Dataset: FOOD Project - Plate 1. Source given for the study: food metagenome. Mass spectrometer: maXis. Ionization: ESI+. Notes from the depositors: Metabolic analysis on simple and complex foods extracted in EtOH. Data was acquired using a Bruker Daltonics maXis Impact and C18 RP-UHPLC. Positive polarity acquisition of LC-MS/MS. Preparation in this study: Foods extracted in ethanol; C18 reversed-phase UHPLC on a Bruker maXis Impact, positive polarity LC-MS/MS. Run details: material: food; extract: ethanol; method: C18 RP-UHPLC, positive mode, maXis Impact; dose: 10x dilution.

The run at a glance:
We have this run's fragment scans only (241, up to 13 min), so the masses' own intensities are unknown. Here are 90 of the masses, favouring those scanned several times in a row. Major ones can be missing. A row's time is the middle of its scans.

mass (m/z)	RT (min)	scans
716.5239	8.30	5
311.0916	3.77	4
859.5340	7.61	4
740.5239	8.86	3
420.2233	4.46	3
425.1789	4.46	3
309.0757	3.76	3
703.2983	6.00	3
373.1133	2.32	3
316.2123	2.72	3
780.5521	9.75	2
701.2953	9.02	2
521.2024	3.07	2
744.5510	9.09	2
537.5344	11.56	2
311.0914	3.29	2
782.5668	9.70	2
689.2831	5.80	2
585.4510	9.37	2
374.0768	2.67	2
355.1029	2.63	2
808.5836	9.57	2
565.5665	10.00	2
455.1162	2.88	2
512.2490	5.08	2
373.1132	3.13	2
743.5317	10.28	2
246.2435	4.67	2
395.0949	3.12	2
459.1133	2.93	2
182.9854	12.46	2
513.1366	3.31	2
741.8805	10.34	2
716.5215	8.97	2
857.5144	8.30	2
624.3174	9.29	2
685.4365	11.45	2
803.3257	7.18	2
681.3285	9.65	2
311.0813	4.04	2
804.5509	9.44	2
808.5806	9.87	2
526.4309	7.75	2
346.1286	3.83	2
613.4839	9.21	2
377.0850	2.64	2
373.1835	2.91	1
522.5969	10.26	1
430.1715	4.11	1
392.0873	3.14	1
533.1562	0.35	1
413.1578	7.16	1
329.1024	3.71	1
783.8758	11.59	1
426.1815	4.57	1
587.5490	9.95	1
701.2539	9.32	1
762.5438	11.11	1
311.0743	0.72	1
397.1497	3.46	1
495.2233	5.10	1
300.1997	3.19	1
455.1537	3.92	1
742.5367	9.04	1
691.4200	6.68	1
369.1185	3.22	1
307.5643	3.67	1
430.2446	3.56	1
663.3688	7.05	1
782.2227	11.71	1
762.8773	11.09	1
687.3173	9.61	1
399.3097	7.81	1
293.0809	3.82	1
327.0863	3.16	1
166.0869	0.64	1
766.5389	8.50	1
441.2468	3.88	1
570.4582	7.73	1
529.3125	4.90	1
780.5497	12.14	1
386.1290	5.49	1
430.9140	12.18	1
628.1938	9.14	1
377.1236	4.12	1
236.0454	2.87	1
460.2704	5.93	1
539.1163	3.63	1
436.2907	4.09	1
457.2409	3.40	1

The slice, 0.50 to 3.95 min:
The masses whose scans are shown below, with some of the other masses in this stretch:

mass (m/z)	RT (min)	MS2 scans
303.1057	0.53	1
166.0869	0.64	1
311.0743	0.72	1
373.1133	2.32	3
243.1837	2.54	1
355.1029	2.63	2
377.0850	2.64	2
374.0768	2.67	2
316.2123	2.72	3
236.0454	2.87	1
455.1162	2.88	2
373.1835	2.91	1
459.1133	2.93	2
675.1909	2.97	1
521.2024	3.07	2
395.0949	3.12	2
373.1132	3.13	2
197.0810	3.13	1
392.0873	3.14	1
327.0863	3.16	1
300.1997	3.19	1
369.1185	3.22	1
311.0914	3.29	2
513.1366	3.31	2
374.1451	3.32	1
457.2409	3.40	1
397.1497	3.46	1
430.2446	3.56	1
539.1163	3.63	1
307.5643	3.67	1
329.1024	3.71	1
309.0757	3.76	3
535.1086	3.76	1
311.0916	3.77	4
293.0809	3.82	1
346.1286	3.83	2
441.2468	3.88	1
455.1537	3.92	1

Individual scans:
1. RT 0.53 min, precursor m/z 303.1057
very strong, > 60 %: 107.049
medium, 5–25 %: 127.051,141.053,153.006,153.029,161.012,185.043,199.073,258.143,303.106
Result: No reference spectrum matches. Formula candidates: C11H20NaO8+ 0.15. Losses from the precursor: C6H10O5 to 141.053. Small ions: 153.029 C6H5N2O3+, 127.051 C5H7N2O2+.

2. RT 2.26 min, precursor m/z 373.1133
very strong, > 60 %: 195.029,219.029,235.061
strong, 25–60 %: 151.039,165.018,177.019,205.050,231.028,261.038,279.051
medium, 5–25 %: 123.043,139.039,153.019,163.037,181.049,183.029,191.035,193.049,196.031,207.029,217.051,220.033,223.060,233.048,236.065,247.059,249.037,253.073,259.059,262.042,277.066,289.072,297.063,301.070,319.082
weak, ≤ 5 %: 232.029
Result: C16H21O10+; most likely C16H20O10 as [M+H]+. No structure assigned. (p = 0.95).
Peak assignments: 139.039 = C7H7O3+ | 151.039 = C8H7O3+ | 153.019 = C7H5O4+ | 165.018 = C8H5O4+ | 177.019 = C9H5O4+ | 181.049 = C9H9O4+ | 183.029 = C8H7O5+ | 191.035 = C10H7O4+ | 193.049 = C10H9O4+ | 195.029 = C9H7O5+ | 205.050 = C11H9O4+ | 207.029 = C10H7O5+ | 223.060 = C11H11O5+ | 235.061 = C12H11O5+ | 247.059 = C13H11O5+ | 279.051 = C13H11O7+ | 301.070 = C16H13O6+ | 319.082 = C16H15O7+ loss of 3 H2O

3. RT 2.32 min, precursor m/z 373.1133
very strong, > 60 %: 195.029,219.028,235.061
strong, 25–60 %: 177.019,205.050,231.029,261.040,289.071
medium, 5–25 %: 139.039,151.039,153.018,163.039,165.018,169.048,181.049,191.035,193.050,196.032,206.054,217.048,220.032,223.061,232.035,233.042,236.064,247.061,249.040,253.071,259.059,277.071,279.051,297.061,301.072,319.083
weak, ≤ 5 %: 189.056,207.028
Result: C16H21O10+; most likely C16H20O10 as [M+H]+. No structure assigned. (p = 0.95).
Peak assignments: 139.039 = C7H7O3+ | 151.039 = C8H7O3+ | 153.018 = C7H5O4+ | 163.039 = C9H7O3+ | 165.018 = C8H5O4+ | 177.019 = C9H5O4+ | 191.035 = C10H7O4+ | 193.050 = C10H9O4+ | 195.029 = C9H7O5+ | 205.050 = C11H9O4+ | 223.061 = C11H11O5+ | 235.061 = C12H11O5+ | 247.061 = C13H11O5+ | 253.071 = C12H13O6+ | 261.040 = C13H9O6+ | 277.071 = C14H13O6+ | 279.051 = C13H11O7+ | 289.071 = C15H13O6+ | 297.061 = C13H13O8+ loss of C3H8O2 | 301.072 = C16H13O6+ | 319.083 = C16H15O7+ loss of 3 H2O

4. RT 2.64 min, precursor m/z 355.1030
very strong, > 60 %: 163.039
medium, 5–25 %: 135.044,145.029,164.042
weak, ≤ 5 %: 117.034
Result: Chlorogenic Acid, C16H18O9, [M+H]+, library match (level 2). SMILES O=C(C=Cc1ccc(O)c(O)c1)OC1CC(O)(C(=O)O)CC(O)C1O Ambiguous: Cryptochlorogenic acid (O=C(C=Cc1ccc(O)c(O)c1)OC1C(O)CC(O)(C(=O)O)CC1O) fits too. Belongs to Organooxygen compounds.
Peak assignments: 117.034 = C8H5O+ | 135.044 = C8H7O2+ | 145.029 = C9H5O2+ | 163.039 = C9H7O3+

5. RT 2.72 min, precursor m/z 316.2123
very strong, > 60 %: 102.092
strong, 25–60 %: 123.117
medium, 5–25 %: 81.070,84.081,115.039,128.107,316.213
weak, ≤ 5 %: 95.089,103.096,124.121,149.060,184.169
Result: C16H30NO5+; most likely C16H29NO5 as [M+H]+. No structure assigned. (p = 0.91). Likely class: Fatty Acyls.
Possible structures for C16H29NO5 [M+H]+ (probability): COC(=O)CCC(=O)OCCN1C(C)(C)CC(O)CC1(C)C (0.11) | CC1(C)CC(OC(=O)CCCC(=O)O)CC(C)(C)N1CCO (in silico) (0.03) | COC(=O)CCC(=O)OC1CC(C)(C)N(CCO)C(C)(C)C1 (in silico) (0.03) | other (0.83)
Peak assignments: 81.070 = C6H9+ | 84.081 = C5H10N+ | 102.092 = C5H12NO+ | 115.039 = C5H7O3+ | 123.117 = C9H15+ | 128.107 = C7H14NO+ | 316.213 = C16H30NO5+ precursor

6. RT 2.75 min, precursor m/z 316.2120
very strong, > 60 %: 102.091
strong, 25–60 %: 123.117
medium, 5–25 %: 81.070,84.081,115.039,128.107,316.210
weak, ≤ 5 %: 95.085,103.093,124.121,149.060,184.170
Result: C16H30NO5+; most likely C16H29NO5 as [M+H]+. No structure assigned. (p = 0.91). Likely class: Fatty Acyls.
Possible structures for C16H29NO5 [M+H]+ (probability): COC(=O)CCC(=O)OCCN1C(C)(C)CC(O)CC1(C)C (0.11) | CC1(C)CC(OC(=O)CCCC(=O)O)CC(C)(C)N1CCO (in silico) (0.03) | COC(=O)CCC(=O)OC1CC(C)(C)N(CCO)C(C)(C)C1 (in silico) (0.03) | other (0.83)
Peak assignments: 81.070 = C6H9+ | 84.081 = C5H10N+ | 95.085 = C7H11+ | 102.091 = C5H12NO+ | 115.039 = C5H7O3+ | 123.117 = C9H15+ | 128.107 = C7H14NO+ | 316.210 = C16H30NO5+ precursor

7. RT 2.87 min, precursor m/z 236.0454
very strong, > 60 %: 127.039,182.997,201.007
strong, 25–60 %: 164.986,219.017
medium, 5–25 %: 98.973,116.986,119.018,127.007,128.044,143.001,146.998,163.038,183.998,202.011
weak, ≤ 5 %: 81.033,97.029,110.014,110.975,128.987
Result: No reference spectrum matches. No formula scored well. Losses from the precursor: H2O + NH3 to 201.007. Small ions: 127.039 C6H7O3+.

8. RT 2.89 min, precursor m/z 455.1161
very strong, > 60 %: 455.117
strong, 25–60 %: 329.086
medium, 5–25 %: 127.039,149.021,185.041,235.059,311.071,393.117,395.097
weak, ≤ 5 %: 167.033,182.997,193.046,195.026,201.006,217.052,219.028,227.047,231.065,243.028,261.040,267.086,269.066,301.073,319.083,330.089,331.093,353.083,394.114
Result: Level 3: C18H24O12 | [M+Na]+ | Licoagroside B or isomer | Cc1occc(=O)c1OC1OC(COC(=O)CC(C)(O)CC(=O)O)C(O)C(O)C1O. Class: Saccharolipids.
Peak assignments: 127.039 = C6H7O3+ | 149.021 = C6H6NaO3+ | 267.086 = C13H15O6+ | 269.066 = C12H13O7+ | 353.083 = C14H18NaO9+ | 393.117 = C17H22NaO9+ loss of CH2O3 | 455.117 = C18H24NaO12+ precursor

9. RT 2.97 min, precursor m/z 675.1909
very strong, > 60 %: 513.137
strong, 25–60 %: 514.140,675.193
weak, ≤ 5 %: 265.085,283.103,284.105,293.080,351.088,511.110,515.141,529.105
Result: C30H36NaO16+; most likely C30H36O16 as [M+Na]+. No structure assigned. (p = 0.75).
Peak assignments: 513.137 = C24H26NaO11+ | 675.193 = C30H36NaO16+ precursor

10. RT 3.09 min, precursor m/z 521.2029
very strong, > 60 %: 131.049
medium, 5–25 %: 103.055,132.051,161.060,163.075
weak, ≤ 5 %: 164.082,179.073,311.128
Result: Ion formula C26H33O11+; adduct and structure open. (p = 1.00).
Peak assignments: 103.055 = C8H7+ | 131.049 = C9H7O+ | 161.060 = C10H9O2+ | 163.075 = C10H11O2+

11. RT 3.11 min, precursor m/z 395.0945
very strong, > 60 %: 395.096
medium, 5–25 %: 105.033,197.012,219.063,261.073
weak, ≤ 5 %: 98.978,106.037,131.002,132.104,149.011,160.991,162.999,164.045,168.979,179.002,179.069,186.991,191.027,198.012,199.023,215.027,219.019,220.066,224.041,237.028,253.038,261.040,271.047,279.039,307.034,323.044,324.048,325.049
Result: [M+Na]+ of C16H20O10; probably O=C(OCC(O)COC1OC(C(=O)O)C(O)C(O)C1O)c1ccccc1 or a near isomer. (p = 0.74). Likely class: Organooxygen compounds.
Possible structures for C16H20O10 [M+Na]+ (probability): O=C(OCC(O)COC1OC(C(=O)O)C(O)C(O)C1O)c1ccccc1 (0.39) | O=C(OCC(CO)OC1OC(C(=O)O)C(O)C(O)C1O)c1ccccc1 (in silico) (0.05) | other (0.56)
Peak assignments: 105.033 = C7H5O+ | 219.063 = C10H12NaO4+ | 261.040 = C13H9O6+ | 261.073 = C12H14NaO5+ | 395.096 = C16H20NaO10+ precursor

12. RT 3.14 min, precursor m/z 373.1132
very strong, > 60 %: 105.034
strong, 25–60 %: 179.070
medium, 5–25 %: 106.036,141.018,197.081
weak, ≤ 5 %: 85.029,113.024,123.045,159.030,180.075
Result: Appears at about the same time as scan 11, and together they fit one molecule, C16H20O10, as [M+Na]+ there and [M+H]+ here. Going by this scan only: Neutral formula C16H20O10 ([M+H]+); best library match 6-(3-benzoyloxy-2-hydroxypropoxy)-3,4,5-trihydroxyoxane-2-carboxylic acid, SMILES O=C(OCC(O)COC1OC(C(=O)O)C(O)C(O)C1O)c1ccccc1. A positional isomer or stereoisomer could give the same spectrum. Belongs to Organooxygen compounds.
Peak assignments: 85.029 = C4H5O2+ | 105.034 = C7H5O+ | 123.045 = C7H7O2+ | 141.018 = C6H5O4+ | 179.070 = C10H11O3+ | 197.081 = C10H13O4+

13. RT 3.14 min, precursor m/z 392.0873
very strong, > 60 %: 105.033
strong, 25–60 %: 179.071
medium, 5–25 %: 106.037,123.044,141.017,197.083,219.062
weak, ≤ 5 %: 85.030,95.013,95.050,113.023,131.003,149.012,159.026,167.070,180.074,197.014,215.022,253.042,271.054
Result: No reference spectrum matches. No formula scored well.

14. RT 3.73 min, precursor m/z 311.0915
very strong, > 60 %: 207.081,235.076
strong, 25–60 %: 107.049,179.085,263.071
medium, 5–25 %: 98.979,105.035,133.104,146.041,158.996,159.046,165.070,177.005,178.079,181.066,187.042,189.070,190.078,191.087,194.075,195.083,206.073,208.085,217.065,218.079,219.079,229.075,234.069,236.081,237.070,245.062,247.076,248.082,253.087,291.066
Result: Ion formula C18H15O5+; adduct and structure open. (p = 0.99).
Peak assignments: 107.049 = C7H7O+ | 165.070 = C13H9+ | 178.079 = C14H10+• | 179.085 = C14H11+ | 189.070 = C15H9+ | 207.081 = C15H11O+ | 217.065 = C16H9O+ loss of C2H6O4 | 235.076 = C16H11O2+ loss of C2H4O3 | 247.076 = C17H11O2+ loss of CH2O2 + H2O | 253.087 = C16H13O3+ loss of C2H2O2 | 263.071 = C17H11O3+ loss of CH4O2

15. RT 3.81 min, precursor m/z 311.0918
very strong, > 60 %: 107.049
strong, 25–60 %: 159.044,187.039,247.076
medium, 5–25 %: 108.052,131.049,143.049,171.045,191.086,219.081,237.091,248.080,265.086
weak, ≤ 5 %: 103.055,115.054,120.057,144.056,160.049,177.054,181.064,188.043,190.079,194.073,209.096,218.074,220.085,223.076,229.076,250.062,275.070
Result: C18H15O5+; most likely C18H14O5 as [M+H]+. No structure assigned. (p = 0.80).
Peak assignments: 107.049 = C7H7O+ | 115.054 = C9H7+ | 131.049 = C9H7O+ | 143.049 = C10H7O+ | 159.044 = C10H7O2+ | 171.045 = C11H7O2+ | 177.054 = C10H9O3+ | 187.039 = C11H7O3+ | 191.086 = C15H11+ | 209.096 = C15H13O+ | 219.081 = C16H11O+ loss of C2H4O4 | 237.091 = C16H13O2+ loss of C2H2O3 | 247.076 = C17H11O2+ loss of CH2O2 + H2O | 265.086 = C17H13O3+ loss of CH2O2

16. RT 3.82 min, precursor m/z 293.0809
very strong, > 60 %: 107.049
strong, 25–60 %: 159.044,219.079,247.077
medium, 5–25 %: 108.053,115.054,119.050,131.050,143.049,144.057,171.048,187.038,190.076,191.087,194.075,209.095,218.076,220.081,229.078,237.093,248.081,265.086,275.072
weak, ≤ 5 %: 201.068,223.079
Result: Elutes with scan 15, and the two masses fit one molecule, C18H14O5, as [M+H]+ there and [M+H-H2O]+ here. The ion is then C18H13O4+.

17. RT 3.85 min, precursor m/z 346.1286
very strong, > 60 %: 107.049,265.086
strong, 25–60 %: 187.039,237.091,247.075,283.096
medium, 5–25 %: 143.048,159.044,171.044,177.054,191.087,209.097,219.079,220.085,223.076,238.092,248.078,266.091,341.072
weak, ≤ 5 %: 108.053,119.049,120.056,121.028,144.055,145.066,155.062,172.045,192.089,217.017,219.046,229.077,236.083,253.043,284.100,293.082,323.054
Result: C18H20NO6+; most likely C18H16O6 as [M+NH4]+. No structure assigned. (p = 0.99).
Peak assignments: 107.049 = C7H7O+ | 159.044 = C10H7O2+ | 171.044 = C11H7O2+ | 187.039 = C11H7O3+ | 191.087 = C15H11+ | 209.097 = C15H13O+ | 223.076 = C15H11O2+ | 237.091 = C16H13O2+ | 247.075 = C17H11O2+ | 265.086 = C17H13O3+ | 283.096 = C17H15O4+ loss of CH5NO2 | 293.082 = C18H13O4+ loss of 2 H2O + NH3

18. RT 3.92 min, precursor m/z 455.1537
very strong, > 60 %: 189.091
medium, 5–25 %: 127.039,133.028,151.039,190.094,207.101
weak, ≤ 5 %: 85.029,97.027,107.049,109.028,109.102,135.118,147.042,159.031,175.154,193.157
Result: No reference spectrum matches. No formula scored well. Small ions: 127.039 C6H7O3+.

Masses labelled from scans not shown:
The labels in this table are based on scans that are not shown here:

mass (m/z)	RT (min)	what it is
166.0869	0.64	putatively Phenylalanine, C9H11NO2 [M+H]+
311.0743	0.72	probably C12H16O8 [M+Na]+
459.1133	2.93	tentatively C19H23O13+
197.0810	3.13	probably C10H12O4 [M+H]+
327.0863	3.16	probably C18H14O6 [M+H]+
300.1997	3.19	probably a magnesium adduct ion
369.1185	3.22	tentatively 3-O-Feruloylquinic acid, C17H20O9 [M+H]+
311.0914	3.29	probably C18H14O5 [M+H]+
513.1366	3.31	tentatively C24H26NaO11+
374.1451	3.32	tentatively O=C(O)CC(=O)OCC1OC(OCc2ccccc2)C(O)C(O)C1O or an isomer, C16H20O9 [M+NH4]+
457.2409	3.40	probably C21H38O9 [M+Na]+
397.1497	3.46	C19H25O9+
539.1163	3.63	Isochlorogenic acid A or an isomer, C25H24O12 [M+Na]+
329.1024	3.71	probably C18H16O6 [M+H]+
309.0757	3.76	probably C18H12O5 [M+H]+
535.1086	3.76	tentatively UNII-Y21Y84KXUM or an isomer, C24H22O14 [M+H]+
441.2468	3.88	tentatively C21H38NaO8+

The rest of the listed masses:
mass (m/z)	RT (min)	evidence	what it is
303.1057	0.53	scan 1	unassigned
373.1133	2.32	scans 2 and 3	probably C16H20O10 [M+H]+
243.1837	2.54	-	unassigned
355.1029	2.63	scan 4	putatively Chlorogenic Acid or an isomer, C16H18O9 [M+H]+
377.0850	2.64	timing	probably [M+Na]+ of the molecule that gives 355.1029 (putatively Chlorogenic Acid or an isomer)
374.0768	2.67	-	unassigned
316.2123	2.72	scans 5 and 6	probably C16H29NO5 [M+H]+
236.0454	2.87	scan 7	unassigned
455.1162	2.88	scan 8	tentatively Licoagroside B or an isomer, C18H24O12 [M+Na]+
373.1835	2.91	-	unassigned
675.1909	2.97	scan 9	probably C30H36O16 [M+Na]+
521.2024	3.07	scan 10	C26H33O11+
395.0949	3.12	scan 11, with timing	likely O=C(OCC(O)COC1OC(C(=O)O)C(O)C(O)C1O)c1ccccc1 or an isomer, C16H20O10 [M+Na]+, though it may just be [M+Na]+ of the molecule that gives 373.1132 (C16H20O10)
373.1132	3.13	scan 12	putatively 6-(3-benzoyloxy-2-hydroxypropoxy)-3,4,5-trihydroxyoxane-2-carboxylic acid or an isomer, C16H20O10 [M+H]+
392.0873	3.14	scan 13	unassigned
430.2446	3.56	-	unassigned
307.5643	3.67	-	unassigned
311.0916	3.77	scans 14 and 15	probably C18H14O5 [M+H]+
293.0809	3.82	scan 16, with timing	probably [M+H-2H2O]+ of the molecule that gives 346.1286 (C18H16O6)
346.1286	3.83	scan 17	probably C18H16O6 [M+NH4]+
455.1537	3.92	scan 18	unassigned

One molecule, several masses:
- At 2.63 min, 2 masses probably come from one molecule, putatively Chlorogenic Acid or an isomer (C16H18O9): 355.1029 [M+H]+ and 377.0850 [M+Na]+.
- At 3.83 min, 2 masses probably come from one molecule, C18H16O6: 346.1286 [M+NH4]+ and 293.0809 [M+H-2H2O]+.